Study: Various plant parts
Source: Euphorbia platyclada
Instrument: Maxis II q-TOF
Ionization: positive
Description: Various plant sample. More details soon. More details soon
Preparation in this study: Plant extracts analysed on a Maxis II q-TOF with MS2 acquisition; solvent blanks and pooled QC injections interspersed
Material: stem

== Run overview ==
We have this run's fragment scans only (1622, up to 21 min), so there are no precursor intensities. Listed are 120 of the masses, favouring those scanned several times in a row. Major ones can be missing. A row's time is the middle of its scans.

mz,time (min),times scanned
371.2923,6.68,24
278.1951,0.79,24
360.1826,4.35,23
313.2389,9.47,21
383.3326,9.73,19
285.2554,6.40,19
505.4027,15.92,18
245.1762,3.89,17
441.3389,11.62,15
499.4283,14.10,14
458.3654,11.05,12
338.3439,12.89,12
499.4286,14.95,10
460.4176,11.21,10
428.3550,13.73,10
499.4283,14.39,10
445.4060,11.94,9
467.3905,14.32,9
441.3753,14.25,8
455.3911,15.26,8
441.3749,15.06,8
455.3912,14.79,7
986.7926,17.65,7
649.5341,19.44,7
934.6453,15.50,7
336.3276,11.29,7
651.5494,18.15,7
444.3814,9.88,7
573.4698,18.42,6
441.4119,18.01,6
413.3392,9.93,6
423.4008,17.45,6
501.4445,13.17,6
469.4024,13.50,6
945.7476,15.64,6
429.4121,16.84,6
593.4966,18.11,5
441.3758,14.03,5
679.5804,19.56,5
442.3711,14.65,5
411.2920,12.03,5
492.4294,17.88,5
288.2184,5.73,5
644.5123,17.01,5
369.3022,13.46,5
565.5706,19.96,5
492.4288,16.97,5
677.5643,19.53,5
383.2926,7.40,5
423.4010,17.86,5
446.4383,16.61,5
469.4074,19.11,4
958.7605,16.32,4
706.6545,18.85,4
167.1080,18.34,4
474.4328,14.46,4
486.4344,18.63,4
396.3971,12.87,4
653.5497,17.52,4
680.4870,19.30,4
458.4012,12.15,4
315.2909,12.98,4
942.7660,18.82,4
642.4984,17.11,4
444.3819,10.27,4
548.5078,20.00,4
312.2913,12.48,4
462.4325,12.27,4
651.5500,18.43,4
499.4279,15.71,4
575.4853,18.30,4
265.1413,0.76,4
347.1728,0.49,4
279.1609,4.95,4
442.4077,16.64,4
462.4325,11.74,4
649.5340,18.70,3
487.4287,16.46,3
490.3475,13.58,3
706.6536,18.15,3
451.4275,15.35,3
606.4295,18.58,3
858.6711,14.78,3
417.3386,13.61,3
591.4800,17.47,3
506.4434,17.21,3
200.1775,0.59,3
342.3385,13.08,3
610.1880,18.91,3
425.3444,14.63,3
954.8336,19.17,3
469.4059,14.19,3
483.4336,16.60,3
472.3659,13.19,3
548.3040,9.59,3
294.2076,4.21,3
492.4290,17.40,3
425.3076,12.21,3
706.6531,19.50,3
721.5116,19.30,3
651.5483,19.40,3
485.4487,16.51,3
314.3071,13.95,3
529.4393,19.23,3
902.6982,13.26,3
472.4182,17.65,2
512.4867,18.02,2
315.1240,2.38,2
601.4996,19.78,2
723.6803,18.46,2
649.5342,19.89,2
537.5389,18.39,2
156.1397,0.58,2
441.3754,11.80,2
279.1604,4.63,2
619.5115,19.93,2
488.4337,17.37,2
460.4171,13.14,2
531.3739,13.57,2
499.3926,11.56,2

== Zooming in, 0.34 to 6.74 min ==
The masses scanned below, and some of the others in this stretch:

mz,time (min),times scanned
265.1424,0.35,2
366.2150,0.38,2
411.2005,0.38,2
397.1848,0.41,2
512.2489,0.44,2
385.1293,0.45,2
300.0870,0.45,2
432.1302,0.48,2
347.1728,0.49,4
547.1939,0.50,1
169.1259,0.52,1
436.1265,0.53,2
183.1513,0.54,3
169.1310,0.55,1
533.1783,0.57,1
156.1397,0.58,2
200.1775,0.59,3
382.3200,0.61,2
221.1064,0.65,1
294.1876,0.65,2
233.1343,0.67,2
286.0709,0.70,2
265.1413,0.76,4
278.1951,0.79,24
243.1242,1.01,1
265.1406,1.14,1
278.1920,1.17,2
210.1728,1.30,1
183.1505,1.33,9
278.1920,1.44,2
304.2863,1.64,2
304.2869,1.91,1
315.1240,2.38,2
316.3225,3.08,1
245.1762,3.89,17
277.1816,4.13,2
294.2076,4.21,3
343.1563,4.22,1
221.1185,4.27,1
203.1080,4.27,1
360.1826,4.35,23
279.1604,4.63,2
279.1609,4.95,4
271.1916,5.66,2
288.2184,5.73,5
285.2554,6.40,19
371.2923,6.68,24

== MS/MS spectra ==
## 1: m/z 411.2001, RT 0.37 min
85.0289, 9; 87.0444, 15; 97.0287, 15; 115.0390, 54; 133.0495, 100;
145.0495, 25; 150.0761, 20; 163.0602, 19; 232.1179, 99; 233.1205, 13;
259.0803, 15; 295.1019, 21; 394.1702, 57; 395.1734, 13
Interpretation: Ranked ion formulas (unconfirmed): C20H28N4NaO4+ 0.21. By mass alone: 87.0444 C4H7O2+, 85.0289 C4H5O2+.

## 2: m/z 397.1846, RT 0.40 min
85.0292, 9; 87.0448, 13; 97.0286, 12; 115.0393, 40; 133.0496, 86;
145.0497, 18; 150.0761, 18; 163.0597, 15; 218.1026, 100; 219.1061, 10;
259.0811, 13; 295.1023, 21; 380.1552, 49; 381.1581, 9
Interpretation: Ranked ion formulas (unconfirmed): C19H26N4NaO4+ 0.19. Precursor loses NH3 to 380.1552. By mass alone: 87.0448 C4H7O2+, 85.0292 C4H5O2+.

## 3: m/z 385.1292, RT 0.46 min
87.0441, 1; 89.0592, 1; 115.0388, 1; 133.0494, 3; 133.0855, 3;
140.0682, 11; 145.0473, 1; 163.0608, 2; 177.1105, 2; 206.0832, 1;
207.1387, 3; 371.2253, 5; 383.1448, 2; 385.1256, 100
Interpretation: By mass alone: 89.0592 C4H9O2+, 87.0441 C4H7O2+.

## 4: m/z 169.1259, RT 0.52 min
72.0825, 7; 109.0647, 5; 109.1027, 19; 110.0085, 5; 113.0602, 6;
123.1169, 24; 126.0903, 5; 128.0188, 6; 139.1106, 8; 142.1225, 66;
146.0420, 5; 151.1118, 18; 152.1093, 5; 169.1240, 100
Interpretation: No confident match or formula.

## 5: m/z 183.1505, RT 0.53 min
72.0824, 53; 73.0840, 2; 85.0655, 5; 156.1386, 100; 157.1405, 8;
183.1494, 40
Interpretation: C10H19N2O+; most likely C10H18N2O as [M+H]+. No structure assigned. Estimated probability 0.99.
Fragment ions: 72.0824 C4H10N+; 85.0655 C5H9O+; 156.1386 C9H18NO+; 183.1494 C10H19N2O+ precursor

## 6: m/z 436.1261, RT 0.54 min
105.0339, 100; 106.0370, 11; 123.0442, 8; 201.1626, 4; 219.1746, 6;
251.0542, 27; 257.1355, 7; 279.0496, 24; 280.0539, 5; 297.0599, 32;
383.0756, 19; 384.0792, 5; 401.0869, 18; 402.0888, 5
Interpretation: C20H22NO10+; most likely C20H18O10 as [M+NH4]+. No structure assigned. Estimated probability 0.98. Class: Organooxygen compounds.
Candidates for C20H18O10 [M+NH4]+, with the chance of each: O=C(OC(C(=O)O)C(O)C(O)C(OC(=O)c1ccccc1)C(=O)O)c1ccccc1 (in silico), p=14%; O=C(OC(C(=O)O)C(O)C(OC(=O)c1ccccc1)C(O)C(=O)O)c1ccccc1 (in silico), p=4%; not listed, p=82%
Fragment ions: 105.0339 C7H5O+; 123.0442 C7H7O2+; 251.0542 C12H11O6+; 279.0496 C13H11O7+; 297.0599 C13H13O8+; 383.0756 C20H15O8+; 401.0869 C20H17O9+

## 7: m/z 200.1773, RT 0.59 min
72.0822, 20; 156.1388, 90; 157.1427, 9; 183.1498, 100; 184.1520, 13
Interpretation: Composition C10H22N3O+; not identified further. Estimated probability 1.00.
Candidates for C10H18N2O [M+NH4]+, with the chance of each: N-(1-cyano-2-methylpropyl)-2,2-dimethylpropanamide, CC(C)C(C#N)NC(=O)C(C)(C)C, p=16%; N-(2-cyanobutan-2-yl)-2,2-dimethylpropanamide, CCC(C)(C#N)NC(=O)C(C)(C)C, p=10%; N-(1-cyanobutyl)-2,2-dimethylpropanamide, CCCC(C#N)NC(=O)C(C)(C)C, p=6%; N-(1-cyano-2-methylpropyl)-3-methylbutanamide, CC(C)CC(=O)NC(C#N)C(C)C, p=5%; not listed, p=63%
Fragment ions: 72.0822 C4H10N+; 156.1388 C9H18NO+; 183.1498 C10H19N2O+

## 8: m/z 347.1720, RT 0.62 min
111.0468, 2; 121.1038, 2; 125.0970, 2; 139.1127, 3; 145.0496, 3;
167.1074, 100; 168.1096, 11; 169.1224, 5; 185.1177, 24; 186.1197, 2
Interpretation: Precursor loses C6H10O5 to 185.1177, C6H12O6 to 167.1074.

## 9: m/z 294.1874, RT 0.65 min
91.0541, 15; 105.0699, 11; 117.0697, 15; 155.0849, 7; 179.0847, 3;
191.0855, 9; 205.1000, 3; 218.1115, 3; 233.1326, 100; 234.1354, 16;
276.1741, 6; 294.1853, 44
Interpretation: Composition C20H24NO+; not identified further. Estimated probability 1.00. Class: Dibenzocycloheptenes.
Fragment ions: 91.0541 C7H7+; 105.0699 C8H9+; 117.0697 C9H9+; 155.0849 C12H11+; 191.0855 C15H11+; 233.1326 C18H17+; 276.1741 C20H22N+; 294.1853 C20H24NO+ precursor

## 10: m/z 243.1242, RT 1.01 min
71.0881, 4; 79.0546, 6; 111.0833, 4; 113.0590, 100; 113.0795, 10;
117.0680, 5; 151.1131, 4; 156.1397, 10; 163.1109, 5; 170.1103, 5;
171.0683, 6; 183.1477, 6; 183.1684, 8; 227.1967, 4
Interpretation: Ranked ion formulas (unconfirmed): C13H15N4O+ 0.15.

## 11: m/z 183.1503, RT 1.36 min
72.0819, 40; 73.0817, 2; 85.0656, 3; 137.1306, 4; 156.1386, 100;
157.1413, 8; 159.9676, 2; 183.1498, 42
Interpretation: C10H19N2O+; most likely C10H18N2O as [M+H]+. No structure assigned. Estimated probability 0.99.
Fragment ions: 72.0819 C4H10N+; 156.1386 C9H18NO+; 183.1498 C10H19N2O+ precursor

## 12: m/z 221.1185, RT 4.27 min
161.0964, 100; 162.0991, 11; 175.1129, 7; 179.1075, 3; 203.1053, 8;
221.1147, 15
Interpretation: Composition C13H17O3+; not identified further. Estimated probability 1.00.
Fragment ions: 161.0964 C11H13O+; 175.1129 C12H15O+; 203.1053 C13H15O2+

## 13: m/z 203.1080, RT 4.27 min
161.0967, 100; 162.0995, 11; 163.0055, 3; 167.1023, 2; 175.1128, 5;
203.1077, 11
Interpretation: Composition C13H15O2+; not identified further. This ion alone may not settle the call. Estimated probability 0.93.
Fragment ions: 161.0967 C11H13O+; 175.1128 C12H15O+; 203.1077 C13H15O2+ precursor

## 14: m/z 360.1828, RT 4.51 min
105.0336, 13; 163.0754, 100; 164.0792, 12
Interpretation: [M+NH4]+ of C20H22O5; best candidate, uncertain: Di(propylene glycol) dibenzoate, CC(COCC(C)OC(=O)c1ccccc1)OC(=O)c1ccccc1. Estimated probability 0.63. Class: Benzene and substituted derivatives.
Candidates for C20H22O5 [M+NH4]+, with the chance of each: Di(propylene glycol) dibenzoate, CC(COCC(C)OC(=O)c1ccccc1)OC(=O)c1ccccc1, p=63%; 2-(2-benzoyloxypropoxy)propyl benzoate, CC(COC(=O)c1ccccc1)OCC(C)OC(=O)c1ccccc1, p=14%; 2-(1-benzoyloxypropan-2-yloxy)propyl benzoate, CC(COC(=O)c1ccccc1)OC(C)COC(=O)c1ccccc1, p=6%; 3-(3-benzoyloxypropoxy)propyl benzoate, O=C(OCCCOCCCOC(=O)c1ccccc1)c1ccccc1, p=4%; not listed, p=13%
Fragment ions: 105.0336 C7H5O+; 163.0754 C10H11O2+

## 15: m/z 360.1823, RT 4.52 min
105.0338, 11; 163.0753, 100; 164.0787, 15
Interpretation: [M+NH4]+ of C20H22O5; best candidate, uncertain: Di(propylene glycol) dibenzoate, CC(COCC(C)OC(=O)c1ccccc1)OC(=O)c1ccccc1. Estimated probability 0.63. Class: Benzene and substituted derivatives.
Candidates for C20H22O5 [M+NH4]+, with the chance of each: Di(propylene glycol) dibenzoate, CC(COCC(C)OC(=O)c1ccccc1)OC(=O)c1ccccc1, p=63%; 2-(2-benzoyloxypropoxy)propyl benzoate, CC(COC(=O)c1ccccc1)OCC(C)OC(=O)c1ccccc1, p=14%; 2-(1-benzoyloxypropan-2-yloxy)propyl benzoate, CC(COC(=O)c1ccccc1)OC(C)COC(=O)c1ccccc1, p=6%; 3-(3-benzoyloxypropoxy)propyl benzoate, O=C(OCCCOCCCOC(=O)c1ccccc1)c1ccccc1, p=4%; not listed, p=13%
Fragment ions: 105.0338 C7H5O+; 163.0753 C10H11O2+

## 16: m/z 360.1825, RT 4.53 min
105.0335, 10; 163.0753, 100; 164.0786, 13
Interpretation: [M+NH4]+ of C20H22O5; best candidate, uncertain: Di(propylene glycol) dibenzoate, CC(COCC(C)OC(=O)c1ccccc1)OC(=O)c1ccccc1. Estimated probability 0.63. Class: Benzene and substituted derivatives.
Candidates for C20H22O5 [M+NH4]+, with the chance of each: Di(propylene glycol) dibenzoate, CC(COCC(C)OC(=O)c1ccccc1)OC(=O)c1ccccc1, p=63%; 2-(2-benzoyloxypropoxy)propyl benzoate, CC(COC(=O)c1ccccc1)OCC(C)OC(=O)c1ccccc1, p=14%; 2-(1-benzoyloxypropan-2-yloxy)propyl benzoate, CC(COC(=O)c1ccccc1)OC(C)COC(=O)c1ccccc1, p=6%; 3-(3-benzoyloxypropoxy)propyl benzoate, O=C(OCCCOCCCOC(=O)c1ccccc1)c1ccccc1, p=4%; not listed, p=13%
Fragment ions: 105.0335 C7H5O+; 163.0753 C10H11O2+

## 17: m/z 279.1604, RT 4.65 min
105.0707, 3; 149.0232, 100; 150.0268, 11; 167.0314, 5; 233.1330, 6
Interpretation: [M+H]+ of C16H22O4; a weak lead is Dibutyl phthalate, CCCCOC(=O)c1ccccc1C(=O)OCCCC or something close to it. Estimated probability 0.54.
Fragment ions: 149.0232 C8H5O3+

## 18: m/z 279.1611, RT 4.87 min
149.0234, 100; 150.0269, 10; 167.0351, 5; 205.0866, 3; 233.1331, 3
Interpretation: [M+H]+ of C16H22O4; a weak lead is Dibutyl phthalate, CCCCOC(=O)c1ccccc1C(=O)OCCCC or something close to it. Estimated probability 0.52. Class: Benzene and substituted derivatives.
Fragment ions: 149.0234 C8H5O3+; 167.0351 C8H7O4+

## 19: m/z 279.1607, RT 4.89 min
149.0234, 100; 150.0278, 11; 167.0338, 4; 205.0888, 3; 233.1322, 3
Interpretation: [M+H]+ of C16H22O4; a weak lead is Dibutyl phthalate, CCCCOC(=O)c1ccccc1C(=O)OCCCC or something close to it. Estimated probability 0.52.
Fragment ions: 149.0234 C8H5O3+; 167.0338 C8H7O4+

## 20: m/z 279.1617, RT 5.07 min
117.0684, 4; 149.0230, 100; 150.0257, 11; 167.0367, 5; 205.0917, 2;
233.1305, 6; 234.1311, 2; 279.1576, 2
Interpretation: [M+H]+ of C16H22O4; a weak lead is Dibutyl phthalate, CCCCOC(=O)c1ccccc1C(=O)OCCCC or something close to it. Estimated probability 0.54. Class: Benzene and substituted derivatives.
Fragment ions: 117.0684 C9H9+; 149.0230 C8H5O3+; 279.1576 C16H23O4+ precursor

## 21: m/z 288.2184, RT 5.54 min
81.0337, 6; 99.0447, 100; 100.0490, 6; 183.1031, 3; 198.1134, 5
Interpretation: Best ion formula, uncertain: C15H30NO4+. This ion alone may not settle the call. Estimated probability 0.63.
Fragment ions: 81.0337 C5H5O+; 99.0447 C5H7O2+

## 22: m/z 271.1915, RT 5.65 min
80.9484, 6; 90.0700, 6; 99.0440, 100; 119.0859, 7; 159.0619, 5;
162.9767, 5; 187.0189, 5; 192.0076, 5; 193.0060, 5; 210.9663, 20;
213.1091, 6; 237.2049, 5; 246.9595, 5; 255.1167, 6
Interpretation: Best ion formula, uncertain: C15H27O4+. This scan alone may not settle the call. Estimated probability 0.87.
Fragment ions: 99.0440 C5H7O2+; 119.0859 C9H11+

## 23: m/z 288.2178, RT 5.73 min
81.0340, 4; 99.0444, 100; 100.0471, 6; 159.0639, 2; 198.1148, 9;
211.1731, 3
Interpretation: C15H30NO4+; most likely C15H26O4 as [M+NH4]+. No structure assigned. Estimated probability 0.97.
Fragment ions: 99.0444 C5H7O2+

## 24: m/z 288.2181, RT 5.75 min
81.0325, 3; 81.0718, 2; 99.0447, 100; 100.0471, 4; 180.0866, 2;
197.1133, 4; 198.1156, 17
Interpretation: Best ion formula, uncertain: C15H30NO4+. This ion alone may not settle the call. Estimated probability 0.62.
Fragment ions: 99.0447 C5H7O2+

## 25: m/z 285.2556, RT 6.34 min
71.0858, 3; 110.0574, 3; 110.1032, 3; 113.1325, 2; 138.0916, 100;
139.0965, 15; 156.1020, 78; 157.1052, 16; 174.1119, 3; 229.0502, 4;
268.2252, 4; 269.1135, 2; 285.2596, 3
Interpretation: C16H33N2O2+; most likely C16H29NO2 as [M+NH4]+. No structure assigned. This scan alone may not settle the call. Estimated probability 0.87.
Candidates for C16H29NO2 [M+NH4]+, with the chance of each: CCCCCCCCOC(=O)CCCCCCC#N (in silico), p=12%; CCCCC(CC)COC(=O)CCCCCCC#N (in silico), p=5%; not listed, p=83%
Fragment ions: 138.0916 C8H12NO+; 156.1020 C8H14NO2+

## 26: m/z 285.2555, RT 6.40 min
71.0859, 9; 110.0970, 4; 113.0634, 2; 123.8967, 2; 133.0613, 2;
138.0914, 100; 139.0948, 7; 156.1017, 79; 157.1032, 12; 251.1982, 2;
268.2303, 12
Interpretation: C16H33N2O2+; most likely C16H29NO2 as [M+NH4]+. No structure assigned. This scan alone may not settle the call. Estimated probability 0.87.
Candidates for C16H29NO2 [M+NH4]+, with the chance of each: CCCCCCCCOC(=O)CCCCCCC#N (in silico), p=14%; CCCCC(CC)COC(=O)CCCCCCC#N (in silico), p=4%; not listed, p=82%
Fragment ions: 71.0859 C5H11+; 138.0914 C8H12NO+; 156.1017 C8H14NO2+

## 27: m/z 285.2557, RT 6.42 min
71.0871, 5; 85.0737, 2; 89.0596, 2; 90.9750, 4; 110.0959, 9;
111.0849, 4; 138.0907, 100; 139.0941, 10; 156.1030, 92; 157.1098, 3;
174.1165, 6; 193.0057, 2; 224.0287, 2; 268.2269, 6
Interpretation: C16H33N2O2+; most likely C16H29NO2 as [M+NH4]+. No structure assigned. Estimated probability 0.84.
Fragment ions: 71.0871 C5H11+; 110.0959 C7H12N+; 138.0907 C8H12NO+; 156.1030 C8H14NO2+; 268.2269 C16H30NO2+

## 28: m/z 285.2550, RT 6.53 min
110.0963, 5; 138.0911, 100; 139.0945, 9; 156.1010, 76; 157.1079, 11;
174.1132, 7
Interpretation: C16H33N2O2+; most likely C16H29NO2 as [M+NH4]+. No structure assigned. Estimated probability 0.94.
Candidates for C16H29NO2 [M+NH4]+, with the chance of each: CCCCCCCCOC(=O)CCCCCCC#N (in silico), p=15%; CCCCC(CC)COC(=O)CCCCCCC#N (in silico), p=5%; not listed, p=80%
Fragment ions: 110.0963 C7H12N+; 138.0911 C8H12NO+; 156.1010 C8H14NO2+

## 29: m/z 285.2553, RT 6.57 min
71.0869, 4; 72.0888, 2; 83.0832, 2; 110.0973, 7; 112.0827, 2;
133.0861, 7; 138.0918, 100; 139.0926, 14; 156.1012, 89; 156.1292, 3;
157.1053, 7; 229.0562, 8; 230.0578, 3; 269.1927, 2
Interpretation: C16H33N2O2+; most likely C16H29NO2 as [M+NH4]+. No structure assigned. This scan alone may not settle the call. Estimated probability 0.87.
Candidates for C16H29NO2 [M+NH4]+, with the chance of each: CCCCCCCCOC(=O)CCCCCCC#N (in silico), p=12%; CCCCC(CC)COC(=O)CCCCCCC#N (in silico), p=5%; not listed, p=83%
Fragment ions: 71.0869 C5H11+; 110.0973 C7H12N+; 138.0918 C8H12NO+; 156.1012 C8H14NO2+

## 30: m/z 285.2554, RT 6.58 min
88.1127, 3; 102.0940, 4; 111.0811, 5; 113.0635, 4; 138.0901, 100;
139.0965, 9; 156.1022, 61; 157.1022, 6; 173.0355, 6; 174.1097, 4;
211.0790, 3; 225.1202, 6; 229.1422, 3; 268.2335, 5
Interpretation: C16H33N2O2+; most likely C16H29NO2 as [M+NH4]+. No structure assigned. This scan alone may not settle the call. Estimated probability 0.87.
Candidates for C16H29NO2 [M+NH4]+, with the chance of each: CCCCCCCCOC(=O)CCCCCCC#N (in silico), p=12%; CCCCC(CC)COC(=O)CCCCCCC#N (in silico), p=5%; not listed, p=83%
Fragment ions: 111.0811 C7H11O+; 138.0901 C8H12NO+; 156.1022 C8H14NO2+

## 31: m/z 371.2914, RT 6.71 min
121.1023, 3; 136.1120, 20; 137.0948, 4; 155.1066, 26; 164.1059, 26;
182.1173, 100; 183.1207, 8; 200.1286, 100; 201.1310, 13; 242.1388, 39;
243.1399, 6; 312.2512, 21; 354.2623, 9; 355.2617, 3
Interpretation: Composition C20H39N2O4+; not identified further. Estimated probability 1.00. Class: Fatty Acyls.
Fragment ions: 136.1120 C9H14N+; 155.1066 C9H15O2+; 164.1059 C10H14NO+; 182.1173 C10H16NO2+; 200.1286 C10H18NO3+; 242.1388 C12H20NO4+; 312.2512 C18H34NO3+; 354.2623 C20H36NO4+

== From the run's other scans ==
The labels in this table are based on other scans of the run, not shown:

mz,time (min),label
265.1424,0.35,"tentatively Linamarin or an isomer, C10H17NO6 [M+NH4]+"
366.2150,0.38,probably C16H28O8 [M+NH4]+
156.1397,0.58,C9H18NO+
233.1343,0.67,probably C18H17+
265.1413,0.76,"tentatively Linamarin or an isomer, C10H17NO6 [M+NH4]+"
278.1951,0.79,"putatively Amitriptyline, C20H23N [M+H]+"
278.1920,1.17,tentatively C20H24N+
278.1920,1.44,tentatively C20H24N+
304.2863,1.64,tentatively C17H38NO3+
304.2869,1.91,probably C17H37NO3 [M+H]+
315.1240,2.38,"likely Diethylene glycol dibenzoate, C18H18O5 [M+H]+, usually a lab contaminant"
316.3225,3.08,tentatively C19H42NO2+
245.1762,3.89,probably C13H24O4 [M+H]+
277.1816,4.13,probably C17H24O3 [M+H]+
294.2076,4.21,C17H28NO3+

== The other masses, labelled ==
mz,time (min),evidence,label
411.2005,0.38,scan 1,no label
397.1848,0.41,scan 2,no label
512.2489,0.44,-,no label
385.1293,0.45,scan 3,no label
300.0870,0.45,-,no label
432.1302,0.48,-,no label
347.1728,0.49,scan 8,no label
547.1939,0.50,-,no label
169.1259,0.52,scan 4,no label
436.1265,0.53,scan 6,probably C20H18O10 [M+NH4]+
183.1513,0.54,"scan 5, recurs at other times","probably C10H18N2O [M+H]+ (perhaps background, or a peak's tail)"
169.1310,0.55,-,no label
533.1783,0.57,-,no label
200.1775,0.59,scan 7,C10H22N3O+
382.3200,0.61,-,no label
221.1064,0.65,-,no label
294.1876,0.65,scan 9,C20H24NO+
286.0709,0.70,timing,probably [M+K]+ of the molecule that gives 265.1413 (tentatively Linamarin or an isomer)
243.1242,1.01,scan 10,no label
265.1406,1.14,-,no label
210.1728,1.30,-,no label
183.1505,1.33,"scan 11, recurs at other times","probably C10H18N2O [M+H]+ (perhaps background, or a peak's tail)"
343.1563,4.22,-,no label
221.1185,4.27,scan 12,C13H17O3+
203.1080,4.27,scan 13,probably C13H15O2+
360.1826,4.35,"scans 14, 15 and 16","tentatively Di(propylene glycol) dibenzoate, C20H22O5 [M+NH4]+, usually a lab contaminant"
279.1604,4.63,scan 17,"tentatively Dibutyl phthalate or an isomer, C16H22O4 [M+H]+, usually a lab contaminant"
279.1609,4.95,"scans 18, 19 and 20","tentatively Dibutyl phthalate or an isomer, C16H22O4 [M+H]+, usually a lab contaminant"
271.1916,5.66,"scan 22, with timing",probably [M+H]+ of the molecule that gives 288.2184 (C15H26O4)
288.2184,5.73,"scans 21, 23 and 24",probably C15H26O4 [M+NH4]+
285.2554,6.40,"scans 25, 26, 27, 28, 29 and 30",probably C16H29NO2 [M+NH4]+
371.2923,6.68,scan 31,C20H39N2O4+

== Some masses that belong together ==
- At 0.76 min, 2 masses probably come from one molecule, tentatively Linamarin or an isomer (C10H17NO6): 265.1413 [M+NH4]+ and 286.0709 [M+K]+.
- At 5.73 min, 2 masses probably come from one molecule, C15H26O4: 288.2184 [M+NH4]+ and 271.1916 [M+H]+.